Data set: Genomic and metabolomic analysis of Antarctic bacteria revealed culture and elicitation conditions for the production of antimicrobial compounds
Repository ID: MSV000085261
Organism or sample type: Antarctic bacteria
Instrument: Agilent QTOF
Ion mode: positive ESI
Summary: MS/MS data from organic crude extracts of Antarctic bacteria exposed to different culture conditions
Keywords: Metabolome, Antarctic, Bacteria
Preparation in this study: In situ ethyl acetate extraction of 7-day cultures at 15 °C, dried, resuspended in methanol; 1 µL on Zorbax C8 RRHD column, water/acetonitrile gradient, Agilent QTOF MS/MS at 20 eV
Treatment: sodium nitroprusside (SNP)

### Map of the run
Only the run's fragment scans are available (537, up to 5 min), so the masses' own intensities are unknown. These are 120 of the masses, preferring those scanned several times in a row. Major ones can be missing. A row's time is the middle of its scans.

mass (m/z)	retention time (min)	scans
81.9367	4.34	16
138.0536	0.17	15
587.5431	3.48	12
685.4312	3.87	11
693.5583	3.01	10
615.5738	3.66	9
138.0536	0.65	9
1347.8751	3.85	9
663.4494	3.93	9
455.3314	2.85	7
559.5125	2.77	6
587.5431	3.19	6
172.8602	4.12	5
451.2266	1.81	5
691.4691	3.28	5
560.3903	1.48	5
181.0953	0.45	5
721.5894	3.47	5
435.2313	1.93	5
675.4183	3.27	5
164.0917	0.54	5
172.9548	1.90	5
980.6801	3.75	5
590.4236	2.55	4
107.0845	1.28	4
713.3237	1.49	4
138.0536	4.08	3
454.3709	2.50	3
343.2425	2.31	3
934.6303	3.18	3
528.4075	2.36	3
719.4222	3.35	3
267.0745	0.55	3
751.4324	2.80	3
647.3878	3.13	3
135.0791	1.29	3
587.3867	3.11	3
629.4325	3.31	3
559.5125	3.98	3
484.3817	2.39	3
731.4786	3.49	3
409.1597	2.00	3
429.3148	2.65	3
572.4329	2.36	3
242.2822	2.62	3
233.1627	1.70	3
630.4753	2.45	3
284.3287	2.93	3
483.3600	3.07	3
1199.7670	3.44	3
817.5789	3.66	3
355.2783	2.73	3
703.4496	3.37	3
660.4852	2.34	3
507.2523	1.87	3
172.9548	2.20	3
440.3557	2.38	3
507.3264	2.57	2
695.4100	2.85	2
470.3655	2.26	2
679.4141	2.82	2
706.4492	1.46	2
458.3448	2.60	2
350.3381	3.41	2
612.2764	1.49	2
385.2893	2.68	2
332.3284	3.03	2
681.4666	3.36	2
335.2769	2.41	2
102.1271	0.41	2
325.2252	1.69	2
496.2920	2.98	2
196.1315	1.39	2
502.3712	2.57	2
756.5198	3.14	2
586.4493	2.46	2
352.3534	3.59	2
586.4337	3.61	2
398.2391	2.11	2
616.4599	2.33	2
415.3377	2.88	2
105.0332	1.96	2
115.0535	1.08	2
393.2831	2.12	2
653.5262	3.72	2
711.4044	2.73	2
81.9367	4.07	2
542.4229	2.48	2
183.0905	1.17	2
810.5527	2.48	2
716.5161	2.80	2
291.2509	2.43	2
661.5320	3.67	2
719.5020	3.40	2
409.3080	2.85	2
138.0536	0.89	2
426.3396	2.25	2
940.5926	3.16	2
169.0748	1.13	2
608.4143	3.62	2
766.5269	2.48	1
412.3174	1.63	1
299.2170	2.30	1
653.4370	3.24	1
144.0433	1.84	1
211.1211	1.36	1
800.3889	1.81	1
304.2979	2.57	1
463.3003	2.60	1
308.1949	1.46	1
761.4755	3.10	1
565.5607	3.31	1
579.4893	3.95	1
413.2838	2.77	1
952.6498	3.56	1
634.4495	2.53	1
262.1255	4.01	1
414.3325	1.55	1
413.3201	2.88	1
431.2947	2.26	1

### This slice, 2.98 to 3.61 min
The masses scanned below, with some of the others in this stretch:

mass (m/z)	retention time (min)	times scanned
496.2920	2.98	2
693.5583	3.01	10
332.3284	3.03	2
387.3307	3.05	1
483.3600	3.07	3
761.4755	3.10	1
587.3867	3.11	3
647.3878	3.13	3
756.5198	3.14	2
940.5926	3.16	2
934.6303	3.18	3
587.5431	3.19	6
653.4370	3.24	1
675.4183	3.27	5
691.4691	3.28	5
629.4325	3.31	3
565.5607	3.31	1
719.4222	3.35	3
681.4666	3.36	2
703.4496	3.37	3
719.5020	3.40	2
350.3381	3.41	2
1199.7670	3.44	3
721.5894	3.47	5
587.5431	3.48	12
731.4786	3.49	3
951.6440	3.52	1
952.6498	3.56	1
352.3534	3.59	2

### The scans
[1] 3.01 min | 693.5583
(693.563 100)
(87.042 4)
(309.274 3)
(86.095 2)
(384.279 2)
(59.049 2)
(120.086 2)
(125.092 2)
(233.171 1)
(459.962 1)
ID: Small ions: 87.042 C4H7O2+, 86.095 C5H12N+, 59.049 C3H7O+. Often a marker: 86.095 (leucine or isoleucine immonium); isomers are possible.

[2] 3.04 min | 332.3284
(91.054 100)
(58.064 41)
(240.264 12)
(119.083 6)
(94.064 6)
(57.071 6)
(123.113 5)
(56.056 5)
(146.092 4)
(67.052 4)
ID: Likely Benzyl-dimethyl-tetradecylammonium, CCCCCCCCCCCCCC[N+](C)(C)Cc1ccccc1 or a close isomer (C23H42N, [M]+). Confidence 0.86. Likely class: Benzene and substituted derivatives. A better scan would help confirm this.
Peak assignments:
  57.071 C4H9+
  58.064 C3H8N+
  91.054 C7H7+
  94.064 C6H8N+

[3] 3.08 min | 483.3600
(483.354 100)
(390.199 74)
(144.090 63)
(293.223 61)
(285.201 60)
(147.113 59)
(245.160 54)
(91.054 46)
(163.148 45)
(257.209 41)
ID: Small ions: 163.148 C12H19+.

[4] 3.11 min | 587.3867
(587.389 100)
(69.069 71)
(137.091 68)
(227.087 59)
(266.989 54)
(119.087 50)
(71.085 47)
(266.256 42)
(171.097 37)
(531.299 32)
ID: Small ions: 71.085 C5H11+, 69.069 C5H9+.

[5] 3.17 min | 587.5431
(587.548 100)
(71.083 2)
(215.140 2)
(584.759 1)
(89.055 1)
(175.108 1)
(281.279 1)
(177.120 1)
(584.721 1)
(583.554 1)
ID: Best ion formula, uncertain: C36H72N2NaO2+. This ion alone may not settle the call.

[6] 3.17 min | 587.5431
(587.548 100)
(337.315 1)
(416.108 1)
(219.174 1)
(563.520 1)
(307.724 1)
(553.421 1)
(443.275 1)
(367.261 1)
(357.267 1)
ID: Composition C36H72N2NaO2+; not identified further. This ion alone may not settle the call.

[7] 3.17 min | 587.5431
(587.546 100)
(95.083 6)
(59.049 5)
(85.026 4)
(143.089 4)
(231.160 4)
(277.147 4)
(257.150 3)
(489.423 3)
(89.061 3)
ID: Composition C36H72N2NaO2+; not identified further. This ion alone may not settle the call.

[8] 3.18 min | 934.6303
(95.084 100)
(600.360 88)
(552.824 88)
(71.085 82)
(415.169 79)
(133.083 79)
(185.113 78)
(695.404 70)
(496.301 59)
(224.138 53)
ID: Small ions: 71.085 C5H11+.

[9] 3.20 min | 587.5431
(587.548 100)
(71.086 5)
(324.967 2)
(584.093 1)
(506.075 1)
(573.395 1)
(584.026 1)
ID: Ion C36H72N2NaO2+, likely [M+Na]+ of C36H72N2O2; structure open. This ion alone may not settle the call. Confidence 0.83.
Peak assignments:
  71.086 C5H11+
  587.548 C36H72N2NaO2+ (precursor)

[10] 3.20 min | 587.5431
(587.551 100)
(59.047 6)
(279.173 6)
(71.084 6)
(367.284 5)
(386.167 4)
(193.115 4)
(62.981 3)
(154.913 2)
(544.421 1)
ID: Best ion formula, uncertain: C36H72N2NaO2+. This ion alone may not settle the call.

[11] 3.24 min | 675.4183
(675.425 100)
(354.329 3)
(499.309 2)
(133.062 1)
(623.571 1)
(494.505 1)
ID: Ion C40H60NaO7+, likely [M+Na]+ of C40H60O7; structure open. A better scan would help confirm this. Confidence 0.71.
Peak assignments:
  133.062 C7H10NaO+
  675.425 C40H60NaO7+ (precursor)

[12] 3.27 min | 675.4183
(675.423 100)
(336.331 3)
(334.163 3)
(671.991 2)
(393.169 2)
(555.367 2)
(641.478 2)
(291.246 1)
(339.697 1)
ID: Best ion formula, uncertain: C40H60NaO7+. A better scan would help confirm this.

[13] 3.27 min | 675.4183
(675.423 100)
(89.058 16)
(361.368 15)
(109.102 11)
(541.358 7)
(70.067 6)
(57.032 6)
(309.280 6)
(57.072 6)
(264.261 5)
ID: Small ions: 109.102 C8H13+, 89.058 C4H9O2+, 70.067 C4H8N+, 57.032 C3H5O+. Often a marker: 89.058 (polyethylene glycol unit), 70.067 (proline immonium); isomers are possible.

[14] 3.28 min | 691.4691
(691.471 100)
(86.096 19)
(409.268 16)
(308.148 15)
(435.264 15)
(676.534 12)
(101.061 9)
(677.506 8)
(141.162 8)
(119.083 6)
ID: Small ions: 141.162 C10H21+, 101.061 C5H9O2+, 86.096 C5H12N+. Often a marker: 86.096 (leucine or isoleucine immonium); isomers are possible.

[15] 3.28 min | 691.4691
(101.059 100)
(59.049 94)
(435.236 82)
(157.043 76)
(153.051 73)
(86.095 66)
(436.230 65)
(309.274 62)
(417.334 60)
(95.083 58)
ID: Small ions: 86.095 C5H12N+, 59.049 C3H7O+. Often a marker: 86.095 (leucine or isoleucine immonium); isomers are possible.

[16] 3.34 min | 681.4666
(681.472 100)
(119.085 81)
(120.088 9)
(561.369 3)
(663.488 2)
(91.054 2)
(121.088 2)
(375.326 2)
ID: Best ion formula, uncertain: C35H70O10P+.
Peak assignments:
  119.085 C9H11+
  681.472 C35H70O10P+ (precursor)

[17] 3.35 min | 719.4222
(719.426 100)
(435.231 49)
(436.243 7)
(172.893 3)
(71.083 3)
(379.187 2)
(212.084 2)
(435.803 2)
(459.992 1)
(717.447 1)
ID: Best ion formula, uncertain: C42H64KO7+. This ion alone may not settle the call. Confidence 0.59.
Peak assignments:
  435.231 C26H36KO3+
  719.426 C42H64KO7+ (precursor)

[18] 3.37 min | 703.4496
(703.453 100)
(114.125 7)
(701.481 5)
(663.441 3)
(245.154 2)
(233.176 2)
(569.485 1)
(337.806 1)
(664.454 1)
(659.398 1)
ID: Best ion formula, uncertain: C42H64NaO7+. A better scan would help confirm this.

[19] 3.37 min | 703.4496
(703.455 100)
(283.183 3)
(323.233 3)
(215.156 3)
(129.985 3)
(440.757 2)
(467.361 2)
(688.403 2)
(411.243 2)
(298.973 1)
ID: Best ion formula, uncertain: C42H64NaO7+. A better scan would help confirm this.

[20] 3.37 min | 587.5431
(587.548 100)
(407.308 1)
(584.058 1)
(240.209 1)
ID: Composition C36H72N2NaO2+; not identified further. This ion alone may not settle the call.

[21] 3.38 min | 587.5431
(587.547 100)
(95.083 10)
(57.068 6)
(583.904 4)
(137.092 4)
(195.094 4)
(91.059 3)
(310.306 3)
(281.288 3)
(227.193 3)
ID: Composition C36H72N2NaO2+; not identified further. This ion alone may not settle the call.

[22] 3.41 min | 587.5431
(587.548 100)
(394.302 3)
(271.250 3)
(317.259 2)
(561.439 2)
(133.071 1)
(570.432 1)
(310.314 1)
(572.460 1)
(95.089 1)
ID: Composition C36H72N2NaO2+; not identified further. This ion alone may not settle the call.

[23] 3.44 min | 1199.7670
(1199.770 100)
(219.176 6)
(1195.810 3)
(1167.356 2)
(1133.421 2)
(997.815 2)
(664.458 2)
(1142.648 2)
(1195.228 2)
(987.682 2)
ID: Best ion formula, uncertain: C73H108NaO12+. A better scan would help confirm this.

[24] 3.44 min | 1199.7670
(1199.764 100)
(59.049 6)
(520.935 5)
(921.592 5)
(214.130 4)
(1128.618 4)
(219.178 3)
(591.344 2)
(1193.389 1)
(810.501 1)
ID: Best ion formula, uncertain: C73H108NaO12+. A better scan would help confirm this.

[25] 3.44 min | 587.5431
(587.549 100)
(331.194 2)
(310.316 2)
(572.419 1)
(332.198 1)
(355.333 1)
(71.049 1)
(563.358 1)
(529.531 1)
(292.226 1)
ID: Composition C36H72N2NaO2+; not identified further. This ion alone may not settle the call.

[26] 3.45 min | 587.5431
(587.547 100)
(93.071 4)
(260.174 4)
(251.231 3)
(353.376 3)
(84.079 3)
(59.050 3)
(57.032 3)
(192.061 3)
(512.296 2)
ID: Composition C36H72N2NaO2+; not identified further. This ion alone may not settle the call.

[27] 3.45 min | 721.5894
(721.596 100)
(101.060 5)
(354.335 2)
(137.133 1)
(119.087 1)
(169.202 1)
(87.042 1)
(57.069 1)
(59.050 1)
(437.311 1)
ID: Tentatively CC(=CCCC(C)=CCCC(C)CCCC(C)CCCC(C)=CCC1=C(C)C(=O)c2ccccc2C1=O)CCC=C(C)CCC1C(C)=CCCC1(C)C or a related isomer (C51H76O2, [M+H]+). A better scan would help confirm this. Confidence 0.60.
Peak assignments:
  57.069 C4H9+
  59.050 C3H7O+
  101.060 C5H9O2+
  137.133 C10H17+
  721.596 C51H77O2+ (precursor)

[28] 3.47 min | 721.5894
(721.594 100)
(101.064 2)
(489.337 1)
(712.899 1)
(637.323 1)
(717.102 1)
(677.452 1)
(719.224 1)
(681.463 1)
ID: Best ion formula, uncertain: C51H77O2+. A better scan would help confirm this.

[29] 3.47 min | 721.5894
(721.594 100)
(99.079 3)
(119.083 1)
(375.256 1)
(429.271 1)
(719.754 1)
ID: Best ion formula, uncertain: C51H77O2+. A better scan would help confirm this.

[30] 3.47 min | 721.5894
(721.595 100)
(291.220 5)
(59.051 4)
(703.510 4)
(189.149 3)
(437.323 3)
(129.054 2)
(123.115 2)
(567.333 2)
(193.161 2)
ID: Best ion formula, uncertain: C51H77O2+. A better scan would help confirm this.

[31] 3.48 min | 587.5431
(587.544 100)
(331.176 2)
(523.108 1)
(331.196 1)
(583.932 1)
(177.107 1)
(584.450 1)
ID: Composition C36H72N2NaO2+; not identified further. This ion alone may not settle the call.

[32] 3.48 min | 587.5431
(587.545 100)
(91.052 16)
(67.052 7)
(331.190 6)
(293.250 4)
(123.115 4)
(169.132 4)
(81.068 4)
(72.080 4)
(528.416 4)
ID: Best ion formula, uncertain: C36H72N2NaO2+. This ion alone may not settle the call. Confidence 0.58.
Peak assignments:
  72.080 C4H10N+
  587.545 C36H72N2NaO2+ (precursor)

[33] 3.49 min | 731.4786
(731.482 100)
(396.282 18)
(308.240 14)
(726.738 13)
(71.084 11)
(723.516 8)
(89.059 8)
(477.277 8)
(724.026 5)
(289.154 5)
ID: Small ions: 89.059 C4H9O2+, 71.084 C5H11+. Often a marker: 89.059 (polyethylene glycol unit); isomers are possible.

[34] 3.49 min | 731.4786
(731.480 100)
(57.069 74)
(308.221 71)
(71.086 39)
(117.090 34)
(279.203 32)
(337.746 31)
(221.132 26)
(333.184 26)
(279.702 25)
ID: Small ions: 71.086 C5H11+, 57.069 C4H9+.

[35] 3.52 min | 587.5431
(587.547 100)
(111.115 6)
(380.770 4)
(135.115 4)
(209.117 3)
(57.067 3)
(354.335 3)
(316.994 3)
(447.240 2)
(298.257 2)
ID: Best ion formula, uncertain: C36H72N2NaO2+. This ion alone may not settle the call.

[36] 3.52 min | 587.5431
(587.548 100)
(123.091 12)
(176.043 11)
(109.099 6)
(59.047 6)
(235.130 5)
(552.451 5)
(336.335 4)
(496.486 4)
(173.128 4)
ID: Best ion formula, uncertain: C36H72N2NaO2+. This ion alone may not settle the call.

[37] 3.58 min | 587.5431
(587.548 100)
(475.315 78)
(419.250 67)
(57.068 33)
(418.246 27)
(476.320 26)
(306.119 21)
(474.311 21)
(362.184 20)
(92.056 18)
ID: Small ions: 57.068 C4H9+.

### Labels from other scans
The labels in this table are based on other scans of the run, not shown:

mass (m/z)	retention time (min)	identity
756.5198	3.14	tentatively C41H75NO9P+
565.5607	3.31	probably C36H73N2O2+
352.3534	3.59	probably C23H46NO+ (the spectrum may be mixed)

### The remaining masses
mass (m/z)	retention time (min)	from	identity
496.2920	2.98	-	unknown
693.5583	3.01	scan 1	unknown
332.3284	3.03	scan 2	likely Benzyl-dimethyl-tetradecylammonium or an isomer, C23H42N [M]+, usually a lab contaminant
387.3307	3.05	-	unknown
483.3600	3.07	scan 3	unknown
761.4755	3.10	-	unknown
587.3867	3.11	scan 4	unknown
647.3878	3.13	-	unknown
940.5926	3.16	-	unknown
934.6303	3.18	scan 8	unknown
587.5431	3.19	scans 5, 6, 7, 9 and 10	probably C36H72N2O2 [M+Na]+
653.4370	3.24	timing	probably [M+H]+ of the molecule that gives 675.4183 (C40H60O7)
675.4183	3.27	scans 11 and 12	probably C40H60O7 [M+Na]+
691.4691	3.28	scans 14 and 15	unknown
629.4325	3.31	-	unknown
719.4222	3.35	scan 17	tentatively C42H64KO7+
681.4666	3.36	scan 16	tentatively C35H70O10P+
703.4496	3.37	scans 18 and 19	tentatively C42H64NaO7+
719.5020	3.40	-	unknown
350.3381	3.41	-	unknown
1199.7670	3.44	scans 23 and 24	tentatively C73H108NaO12+
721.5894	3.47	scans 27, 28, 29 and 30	tentatively CC(=CCCC(C)=CCCC(C)CCCC(C)CCCC(C)=CCC1=C(C)C(=O)c2ccccc2C1=O)CCC=C(C)CCC1C(C)=CCCC1(C)C or an isomer, C51H76O2 [M+H]+
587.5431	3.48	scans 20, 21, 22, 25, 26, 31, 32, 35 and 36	probably C36H72N2NaO2+
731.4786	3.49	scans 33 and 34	unknown
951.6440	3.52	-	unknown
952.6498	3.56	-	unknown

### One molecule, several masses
- At 3.27 min, 2 masses probably come from one molecule, C40H60O7: 675.4183 [M+Na]+ and 653.4370 [M+H]+.